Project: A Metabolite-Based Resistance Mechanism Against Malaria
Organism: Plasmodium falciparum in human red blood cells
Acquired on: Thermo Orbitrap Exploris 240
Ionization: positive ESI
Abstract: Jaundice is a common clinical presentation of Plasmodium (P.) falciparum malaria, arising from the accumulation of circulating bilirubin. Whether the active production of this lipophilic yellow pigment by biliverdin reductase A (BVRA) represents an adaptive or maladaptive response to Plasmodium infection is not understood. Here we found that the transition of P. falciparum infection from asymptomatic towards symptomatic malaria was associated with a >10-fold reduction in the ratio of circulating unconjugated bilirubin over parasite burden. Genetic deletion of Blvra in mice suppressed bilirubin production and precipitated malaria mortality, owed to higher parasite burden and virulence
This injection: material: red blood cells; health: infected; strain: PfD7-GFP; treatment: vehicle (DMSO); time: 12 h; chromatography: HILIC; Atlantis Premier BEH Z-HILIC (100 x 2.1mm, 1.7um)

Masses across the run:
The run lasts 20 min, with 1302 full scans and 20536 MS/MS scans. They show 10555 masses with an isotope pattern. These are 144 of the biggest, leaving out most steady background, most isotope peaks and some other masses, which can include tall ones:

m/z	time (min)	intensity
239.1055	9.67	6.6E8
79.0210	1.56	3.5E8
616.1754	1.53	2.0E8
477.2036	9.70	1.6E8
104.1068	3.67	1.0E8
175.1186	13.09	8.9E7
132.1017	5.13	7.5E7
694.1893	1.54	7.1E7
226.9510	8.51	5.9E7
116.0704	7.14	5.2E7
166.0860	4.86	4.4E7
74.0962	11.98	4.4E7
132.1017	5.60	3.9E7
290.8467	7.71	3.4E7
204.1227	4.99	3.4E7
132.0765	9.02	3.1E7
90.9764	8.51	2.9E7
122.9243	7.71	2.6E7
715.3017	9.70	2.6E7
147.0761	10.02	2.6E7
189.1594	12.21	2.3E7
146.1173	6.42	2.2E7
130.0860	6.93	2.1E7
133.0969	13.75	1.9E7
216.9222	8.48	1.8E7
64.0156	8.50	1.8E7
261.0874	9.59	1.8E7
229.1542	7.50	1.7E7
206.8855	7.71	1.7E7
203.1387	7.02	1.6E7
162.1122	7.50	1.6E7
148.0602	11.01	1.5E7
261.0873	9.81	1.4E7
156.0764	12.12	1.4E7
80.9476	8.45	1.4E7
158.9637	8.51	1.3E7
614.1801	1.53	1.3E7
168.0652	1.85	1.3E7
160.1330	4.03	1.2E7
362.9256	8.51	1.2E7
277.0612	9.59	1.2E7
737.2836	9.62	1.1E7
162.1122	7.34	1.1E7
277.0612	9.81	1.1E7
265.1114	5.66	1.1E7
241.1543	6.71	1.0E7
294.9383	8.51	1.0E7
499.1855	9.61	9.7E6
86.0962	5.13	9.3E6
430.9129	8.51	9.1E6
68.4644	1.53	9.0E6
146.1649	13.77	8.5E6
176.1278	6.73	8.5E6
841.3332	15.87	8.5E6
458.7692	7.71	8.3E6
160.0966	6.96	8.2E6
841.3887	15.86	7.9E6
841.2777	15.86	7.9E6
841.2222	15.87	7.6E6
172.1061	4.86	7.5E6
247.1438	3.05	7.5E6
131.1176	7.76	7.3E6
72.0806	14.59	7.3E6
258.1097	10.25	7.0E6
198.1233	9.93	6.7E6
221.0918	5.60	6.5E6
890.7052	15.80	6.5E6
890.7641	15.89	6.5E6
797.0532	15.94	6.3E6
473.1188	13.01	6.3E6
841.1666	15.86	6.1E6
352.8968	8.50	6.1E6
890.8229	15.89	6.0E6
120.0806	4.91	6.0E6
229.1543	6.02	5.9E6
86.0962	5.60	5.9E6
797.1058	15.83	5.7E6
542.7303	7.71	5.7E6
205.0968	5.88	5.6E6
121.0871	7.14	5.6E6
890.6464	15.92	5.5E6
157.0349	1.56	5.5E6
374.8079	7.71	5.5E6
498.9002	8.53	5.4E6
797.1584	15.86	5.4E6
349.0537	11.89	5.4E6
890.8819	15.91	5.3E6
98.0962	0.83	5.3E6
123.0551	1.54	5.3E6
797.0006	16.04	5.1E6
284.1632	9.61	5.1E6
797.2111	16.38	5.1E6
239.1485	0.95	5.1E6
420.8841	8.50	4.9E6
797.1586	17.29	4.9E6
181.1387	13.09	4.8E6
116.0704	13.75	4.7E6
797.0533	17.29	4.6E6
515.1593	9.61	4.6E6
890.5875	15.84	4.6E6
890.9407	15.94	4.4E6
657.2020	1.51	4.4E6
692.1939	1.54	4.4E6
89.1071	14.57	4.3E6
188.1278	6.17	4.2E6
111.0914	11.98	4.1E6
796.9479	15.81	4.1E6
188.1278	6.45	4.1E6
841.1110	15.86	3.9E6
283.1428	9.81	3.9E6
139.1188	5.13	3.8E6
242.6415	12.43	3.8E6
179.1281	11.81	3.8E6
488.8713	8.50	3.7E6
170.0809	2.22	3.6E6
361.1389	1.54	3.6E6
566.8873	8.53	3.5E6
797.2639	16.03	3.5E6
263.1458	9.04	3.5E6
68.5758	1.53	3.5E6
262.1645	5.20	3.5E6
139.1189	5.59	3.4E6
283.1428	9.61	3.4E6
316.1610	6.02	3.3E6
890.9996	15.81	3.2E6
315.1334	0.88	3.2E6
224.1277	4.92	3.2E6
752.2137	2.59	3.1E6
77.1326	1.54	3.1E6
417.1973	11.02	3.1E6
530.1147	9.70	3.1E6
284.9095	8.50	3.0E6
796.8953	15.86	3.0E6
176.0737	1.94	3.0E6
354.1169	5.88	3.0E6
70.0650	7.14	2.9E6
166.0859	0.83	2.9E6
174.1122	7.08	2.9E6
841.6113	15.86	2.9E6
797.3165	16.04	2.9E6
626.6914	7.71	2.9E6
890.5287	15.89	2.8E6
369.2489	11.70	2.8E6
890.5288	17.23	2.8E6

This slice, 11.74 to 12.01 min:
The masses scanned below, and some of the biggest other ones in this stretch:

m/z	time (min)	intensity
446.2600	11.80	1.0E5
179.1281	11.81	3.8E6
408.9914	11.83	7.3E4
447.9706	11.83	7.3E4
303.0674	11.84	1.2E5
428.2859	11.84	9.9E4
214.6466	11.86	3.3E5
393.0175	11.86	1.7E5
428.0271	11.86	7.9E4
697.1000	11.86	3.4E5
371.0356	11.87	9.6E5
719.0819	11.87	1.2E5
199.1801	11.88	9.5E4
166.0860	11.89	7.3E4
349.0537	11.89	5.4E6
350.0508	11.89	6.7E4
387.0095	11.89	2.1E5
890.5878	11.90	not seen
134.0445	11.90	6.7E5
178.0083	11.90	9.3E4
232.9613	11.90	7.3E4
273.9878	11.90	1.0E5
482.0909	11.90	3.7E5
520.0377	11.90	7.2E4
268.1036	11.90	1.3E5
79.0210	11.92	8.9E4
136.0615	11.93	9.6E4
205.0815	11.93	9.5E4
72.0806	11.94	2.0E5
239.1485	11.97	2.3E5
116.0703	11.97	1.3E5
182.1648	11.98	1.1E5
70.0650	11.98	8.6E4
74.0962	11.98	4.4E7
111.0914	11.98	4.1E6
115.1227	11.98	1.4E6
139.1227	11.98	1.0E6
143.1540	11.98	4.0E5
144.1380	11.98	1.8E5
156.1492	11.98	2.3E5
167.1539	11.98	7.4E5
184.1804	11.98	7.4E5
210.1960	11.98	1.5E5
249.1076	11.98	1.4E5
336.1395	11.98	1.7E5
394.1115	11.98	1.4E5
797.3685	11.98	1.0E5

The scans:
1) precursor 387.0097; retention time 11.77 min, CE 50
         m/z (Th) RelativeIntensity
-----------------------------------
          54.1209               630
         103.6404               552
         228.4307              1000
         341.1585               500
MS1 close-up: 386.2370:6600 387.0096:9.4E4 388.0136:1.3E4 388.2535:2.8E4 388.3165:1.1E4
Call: Ion formula C10H13KN4O8P+; adduct and structure open. Another ion of the same compound would help confirm this. Some main peaks are unassigned, so the spectrum may be mixed.

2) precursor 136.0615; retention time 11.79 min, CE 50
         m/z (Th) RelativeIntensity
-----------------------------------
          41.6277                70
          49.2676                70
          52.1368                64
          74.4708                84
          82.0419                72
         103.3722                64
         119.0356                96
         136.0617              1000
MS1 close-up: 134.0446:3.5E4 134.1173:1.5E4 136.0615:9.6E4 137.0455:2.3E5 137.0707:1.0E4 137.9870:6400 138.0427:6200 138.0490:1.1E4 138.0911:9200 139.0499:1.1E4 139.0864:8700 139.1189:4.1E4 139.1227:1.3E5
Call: Neutral losses: NH3 to 119.0356. Ion formula C5H6N5+; adduct and structure open. A better scan would help confirm this.

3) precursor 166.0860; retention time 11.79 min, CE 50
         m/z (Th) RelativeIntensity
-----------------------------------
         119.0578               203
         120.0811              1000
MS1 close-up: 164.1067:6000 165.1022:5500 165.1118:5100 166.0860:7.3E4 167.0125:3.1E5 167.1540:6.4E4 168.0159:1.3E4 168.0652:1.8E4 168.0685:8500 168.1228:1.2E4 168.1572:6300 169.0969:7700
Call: Neutral losses: CH2O2 to 120.0811. Ion C9H12NO2+, likely [M+H]+ of C9H11NO2; structure open. A better scan would help confirm this.
Candidates for C9H11NO2 [M+H]+, with the chance of each: Phenylalanine, NC(Cc1ccccc1)C(=O)O: 13%; not listed: 87%

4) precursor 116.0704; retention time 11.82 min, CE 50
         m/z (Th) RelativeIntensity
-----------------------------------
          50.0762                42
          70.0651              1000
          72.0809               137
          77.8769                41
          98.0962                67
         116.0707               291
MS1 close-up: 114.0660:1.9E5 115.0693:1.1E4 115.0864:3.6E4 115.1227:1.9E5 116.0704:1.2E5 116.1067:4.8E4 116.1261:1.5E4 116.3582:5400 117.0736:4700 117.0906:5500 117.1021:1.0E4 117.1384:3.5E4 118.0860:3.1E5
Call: Neutral losses: CO2 to 72.0809, CH2O2 to 70.0651. Ion C5H10NO2+, likely [M+H]+ of C5H9NO2; structure open. Likely class: Carboxylic acids and derivatives.
Candidates for C5H9NO2 [M+H]+, with the chance of each: Proline, O=C(O)C1CCCN1: 37%; not listed: 63%

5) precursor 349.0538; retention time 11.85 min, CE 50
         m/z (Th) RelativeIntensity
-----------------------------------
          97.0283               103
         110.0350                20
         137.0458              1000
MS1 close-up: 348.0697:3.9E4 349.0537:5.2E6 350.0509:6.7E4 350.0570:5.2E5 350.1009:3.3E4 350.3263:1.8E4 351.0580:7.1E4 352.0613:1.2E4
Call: Elutes with scan 1, and the two masses fit one molecule, C10H13N4O8P, as [M+K]+ there and [M+H]+ here. [M+H]+, C10H13N4O8P, C(OP(=O)(O)O)C1OC(n2cnc3c(O)ncnc32)C(O)C1O, Inosine-5'-monophosphate [level 2]. Class: Nucleosides, nucleotides, and analogues > Purine nucleotides.

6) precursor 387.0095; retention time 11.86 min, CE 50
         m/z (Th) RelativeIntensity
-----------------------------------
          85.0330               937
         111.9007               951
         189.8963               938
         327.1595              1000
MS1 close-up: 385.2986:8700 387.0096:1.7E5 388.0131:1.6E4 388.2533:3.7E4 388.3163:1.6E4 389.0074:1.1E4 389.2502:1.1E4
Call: Comes out with scan 5, and together they fit one molecule, C10H13N4O8P, as [M+H]+ there and [M+K]+ here. The ion is then C10H13KN4O8P+.

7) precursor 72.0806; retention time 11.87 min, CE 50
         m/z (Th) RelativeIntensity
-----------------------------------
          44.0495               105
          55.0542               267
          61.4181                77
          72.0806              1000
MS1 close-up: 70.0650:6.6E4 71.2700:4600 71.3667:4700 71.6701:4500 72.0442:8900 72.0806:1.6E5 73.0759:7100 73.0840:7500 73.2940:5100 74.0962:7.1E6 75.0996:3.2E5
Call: Neutral losses: NH3 to 55.0542, C2H4 to 44.0495. Ion C4H10N+, likely [M+H]+ of C4H9N; structure open.
Candidates, with the chance of each: Pyrrolidine, C1CCNC1 as [M+H]+: 22%; 1-aminobutan-2-ol, CCC(O)CN as [M+H-H2O]+: 3%; not listed: 75%

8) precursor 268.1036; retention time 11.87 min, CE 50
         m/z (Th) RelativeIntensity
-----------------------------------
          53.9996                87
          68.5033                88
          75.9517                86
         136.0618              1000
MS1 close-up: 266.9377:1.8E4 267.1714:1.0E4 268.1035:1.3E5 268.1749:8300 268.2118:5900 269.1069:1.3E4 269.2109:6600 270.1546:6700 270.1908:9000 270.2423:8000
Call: Neutral losses: C5H8O4 to 136.0618. Ion formula C10H14N5O4+; adduct and structure open.
Candidates for C10H13N5O4 [M+H]+, with the chance of each: 2-(hydroxymethyl)-5-(2-imino-1H-purin-9-yl)oxolane-3,4-diol, N=c1nc2c(c[nH]1)ncn2C1OC(CO)C(O)C1O: 16%; Adenosine, Nc1ncnc2c1ncn2C1OC(CO)C(O)C1O: 5%; 2-(6-aminopurin-9-yl)oxane-3,4,5-triol, Nc1ncnc2c1ncn2C1OCC(O)C(O)C1O: 5%; not listed: 74%

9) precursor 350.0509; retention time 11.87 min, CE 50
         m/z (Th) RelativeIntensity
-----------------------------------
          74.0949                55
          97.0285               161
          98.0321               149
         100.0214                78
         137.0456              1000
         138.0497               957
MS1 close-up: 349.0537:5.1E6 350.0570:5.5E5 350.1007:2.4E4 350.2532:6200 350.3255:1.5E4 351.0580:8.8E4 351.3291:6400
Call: Low-mass fragments fit 97.0285 C5H5O2+. Formula candidates: C16H16NO4S2+ 0.88. Top candidate: [M+H]+ of C16H15NO4S2. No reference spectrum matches. The spectrum may be mixed.

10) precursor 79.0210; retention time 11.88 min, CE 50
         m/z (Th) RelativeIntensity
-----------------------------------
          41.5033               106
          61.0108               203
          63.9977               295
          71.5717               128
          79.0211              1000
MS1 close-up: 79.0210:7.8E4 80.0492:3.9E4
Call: Neutral losses: H2O to 61.0108. Likely Dimethyl sulfoxide, C[S+](C)[O-] (C2H6OS, [M+H]+).
Candidates for C2H6OS [M+H]+, with the chance of each: Dimethyl sulfoxide, C[S+](C)[O-]: 90%; not listed: 10%

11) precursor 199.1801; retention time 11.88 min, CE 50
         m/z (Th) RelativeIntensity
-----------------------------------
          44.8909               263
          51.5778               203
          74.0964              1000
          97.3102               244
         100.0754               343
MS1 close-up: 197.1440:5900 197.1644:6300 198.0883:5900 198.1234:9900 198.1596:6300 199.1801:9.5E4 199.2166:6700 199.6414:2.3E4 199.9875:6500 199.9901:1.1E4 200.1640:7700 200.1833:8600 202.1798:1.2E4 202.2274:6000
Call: Ion C11H23N2O+, likely [M+H]+ of C11H22N2O; structure open. Likely class: Organic carbonic acids and derivatives.
Candidates for C11H22N2O [M+H]+, with the chance of each: 3-cyclohexyl-1,1-diethylurea, CCN(CC)C(=O)NC1CCCCC1: 22%; not listed: 78%

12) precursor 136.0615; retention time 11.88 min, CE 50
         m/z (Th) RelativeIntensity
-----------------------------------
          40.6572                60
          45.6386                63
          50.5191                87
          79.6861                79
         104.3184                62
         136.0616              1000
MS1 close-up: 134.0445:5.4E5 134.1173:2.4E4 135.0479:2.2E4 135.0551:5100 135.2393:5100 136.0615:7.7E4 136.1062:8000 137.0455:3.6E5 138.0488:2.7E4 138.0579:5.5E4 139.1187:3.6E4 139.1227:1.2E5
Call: Ion formula C5H6N5+; adduct and structure open. A better scan would help confirm this.

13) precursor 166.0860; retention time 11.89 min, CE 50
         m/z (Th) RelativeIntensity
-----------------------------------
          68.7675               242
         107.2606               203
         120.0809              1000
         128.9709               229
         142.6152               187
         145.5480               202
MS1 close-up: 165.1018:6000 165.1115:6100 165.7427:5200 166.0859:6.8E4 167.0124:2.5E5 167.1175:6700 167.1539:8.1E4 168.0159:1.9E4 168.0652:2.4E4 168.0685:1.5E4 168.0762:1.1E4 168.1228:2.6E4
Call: Neutral losses: CH2O2 to 120.0809. Ion formula C9H12NO2+; adduct and structure open. A better scan would help confirm this. Some main peaks are unassigned, so the spectrum may be mixed.

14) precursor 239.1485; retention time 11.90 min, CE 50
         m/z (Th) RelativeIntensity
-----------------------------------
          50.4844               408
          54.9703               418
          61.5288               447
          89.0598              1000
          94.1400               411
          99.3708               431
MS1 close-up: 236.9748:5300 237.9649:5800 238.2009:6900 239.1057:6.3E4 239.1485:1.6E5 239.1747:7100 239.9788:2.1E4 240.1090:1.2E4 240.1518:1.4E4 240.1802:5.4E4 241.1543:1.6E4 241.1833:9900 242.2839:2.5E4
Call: Ion formula C10H23O6+; adduct and structure open. A better scan would help confirm this.

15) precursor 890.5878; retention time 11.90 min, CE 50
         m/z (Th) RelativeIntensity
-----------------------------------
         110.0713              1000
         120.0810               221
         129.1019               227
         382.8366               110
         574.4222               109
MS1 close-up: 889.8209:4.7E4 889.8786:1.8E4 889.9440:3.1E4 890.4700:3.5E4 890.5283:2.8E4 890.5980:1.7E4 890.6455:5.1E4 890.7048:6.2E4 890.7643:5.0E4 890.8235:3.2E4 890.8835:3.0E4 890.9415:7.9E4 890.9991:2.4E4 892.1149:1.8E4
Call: Low-mass fragments fit 129.1019 C6H13N2O+, 120.0810 C8H10N+, 110.0713 C5H8N3+. No confident formula. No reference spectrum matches.

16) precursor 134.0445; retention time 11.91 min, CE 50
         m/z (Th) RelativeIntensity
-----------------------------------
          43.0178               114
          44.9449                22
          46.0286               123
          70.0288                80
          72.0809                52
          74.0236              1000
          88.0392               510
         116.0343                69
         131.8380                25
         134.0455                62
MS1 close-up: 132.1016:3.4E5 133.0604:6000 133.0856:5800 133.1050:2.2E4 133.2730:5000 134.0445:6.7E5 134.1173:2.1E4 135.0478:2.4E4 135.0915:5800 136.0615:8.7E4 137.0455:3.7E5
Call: Aspartic acid, C4H7NO4, [M+H]+, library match (level 2). SMILES NC(CC(=O)O)C(=O)O. Class: Organic acids and derivatives > Carboxylic acids and derivatives.

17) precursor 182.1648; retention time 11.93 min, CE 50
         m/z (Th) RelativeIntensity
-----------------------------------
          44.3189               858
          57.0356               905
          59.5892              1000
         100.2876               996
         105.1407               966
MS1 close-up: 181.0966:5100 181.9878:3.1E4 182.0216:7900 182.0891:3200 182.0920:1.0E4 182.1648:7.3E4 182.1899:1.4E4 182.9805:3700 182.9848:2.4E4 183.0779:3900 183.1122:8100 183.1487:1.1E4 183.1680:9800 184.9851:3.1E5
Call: Best ion formula, uncertain: C10H20N3+. A better scan would help confirm this. Some main peaks are unassigned, so the spectrum may be mixed.

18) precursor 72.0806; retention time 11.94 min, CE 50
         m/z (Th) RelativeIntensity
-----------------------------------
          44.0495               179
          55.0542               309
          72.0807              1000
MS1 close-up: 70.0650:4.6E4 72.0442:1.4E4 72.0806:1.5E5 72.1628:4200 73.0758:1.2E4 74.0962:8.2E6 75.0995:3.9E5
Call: Neutral losses: NH3 to 55.0542, C2H4 to 44.0495. Ion C4H10N+, likely [M+H]+ of C4H9N; structure open.
Candidates for C4H9N [M+H]+, with the chance of each: Pyrrolidine, C1CCNC1: 18%; butan-1-imine, CCCC=N: 3%; not listed: 79%

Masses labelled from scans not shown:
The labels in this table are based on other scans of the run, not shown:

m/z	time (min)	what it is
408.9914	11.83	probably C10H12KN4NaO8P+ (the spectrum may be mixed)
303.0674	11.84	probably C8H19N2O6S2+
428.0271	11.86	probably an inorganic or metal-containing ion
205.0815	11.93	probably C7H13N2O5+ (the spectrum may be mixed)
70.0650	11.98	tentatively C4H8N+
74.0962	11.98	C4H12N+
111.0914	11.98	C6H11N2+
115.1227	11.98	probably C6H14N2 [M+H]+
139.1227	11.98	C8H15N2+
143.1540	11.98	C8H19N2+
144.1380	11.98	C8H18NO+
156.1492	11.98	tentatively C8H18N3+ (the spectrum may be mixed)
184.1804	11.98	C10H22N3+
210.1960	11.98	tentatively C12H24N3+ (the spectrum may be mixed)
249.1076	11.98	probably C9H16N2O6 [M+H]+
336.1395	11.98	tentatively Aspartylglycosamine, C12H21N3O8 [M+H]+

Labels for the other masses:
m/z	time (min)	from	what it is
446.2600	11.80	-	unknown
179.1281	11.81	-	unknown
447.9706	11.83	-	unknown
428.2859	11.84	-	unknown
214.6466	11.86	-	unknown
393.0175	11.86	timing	probably [M+2Na-H]+ of the molecule that gives 349.0537 (putatively Inosine-5'-monophosphate)
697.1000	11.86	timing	probably [2M+H]+ of the molecule that gives 349.0537 (putatively Inosine-5'-monophosphate)
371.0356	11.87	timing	probably [M+Na]+ of the molecule that gives 349.0537 (putatively Inosine-5'-monophosphate)
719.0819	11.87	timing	probably [2M+Na]+ of the molecule that gives 349.0537 (putatively Inosine-5'-monophosphate)
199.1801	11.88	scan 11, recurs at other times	probably C11H22N2O [M+H]+ (perhaps background, or a peak's tail)
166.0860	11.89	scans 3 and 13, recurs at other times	probably C9H11NO2 [M+H]+ (perhaps background, or a peak's tail)
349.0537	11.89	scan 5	putatively Inosine-5'-monophosphate, C10H13N4O8P [M+H]+
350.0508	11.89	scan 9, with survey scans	probably an isotope peak of 349.0537
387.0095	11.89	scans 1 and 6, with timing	probably [M+K]+ of the molecule that gives 349.0537 (putatively Inosine-5'-monophosphate)
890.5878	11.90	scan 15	unknown
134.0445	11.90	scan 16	putatively Aspartic acid, C4H7NO4 [M+H]+
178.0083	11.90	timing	probably [M+2Na-H]+ of the molecule that gives 134.0445 (putatively Aspartic acid)
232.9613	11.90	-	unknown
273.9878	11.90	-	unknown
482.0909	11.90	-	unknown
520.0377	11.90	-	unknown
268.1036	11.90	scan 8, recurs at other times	C10H14N5O4+ (perhaps background, or a peak's tail)
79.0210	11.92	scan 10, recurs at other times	likely Dimethyl sulfoxide, C2H6OS [M+H]+, usually a lab contaminant (perhaps background, or a peak's tail)
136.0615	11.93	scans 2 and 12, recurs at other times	probably C5H6N5+ (perhaps background, or a peak's tail)
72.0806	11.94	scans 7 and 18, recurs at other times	probably C4H9N [M+H]+ (perhaps background, or a peak's tail)
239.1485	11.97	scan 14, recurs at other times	probably C10H23O6+ (perhaps background, or a peak's tail)
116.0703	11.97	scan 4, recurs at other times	probably C5H9NO2 [M+H]+ (perhaps background, or a peak's tail)
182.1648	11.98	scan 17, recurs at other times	tentatively C10H20N3+ (the spectrum may be mixed) (perhaps background, or a peak's tail)
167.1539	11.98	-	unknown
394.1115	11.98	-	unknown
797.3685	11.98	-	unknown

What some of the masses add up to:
- At 11.89 min, 6 masses probably come from one molecule, putatively Inosine-5'-monophosphate (C10H13N4O8P): 349.0537 [M+H]+, 371.0356 [M+Na]+, 387.0095 [M+K]+, 393.0175 [M+2Na-H]+, 697.1000 [2M+H]+ and 719.0819 [2M+Na]+.
- At 11.90 min, 2 masses probably come from one molecule, putatively Aspartic acid (C4H7NO4): 134.0445 [M+H]+ and 178.0083 [M+2Na-H]+.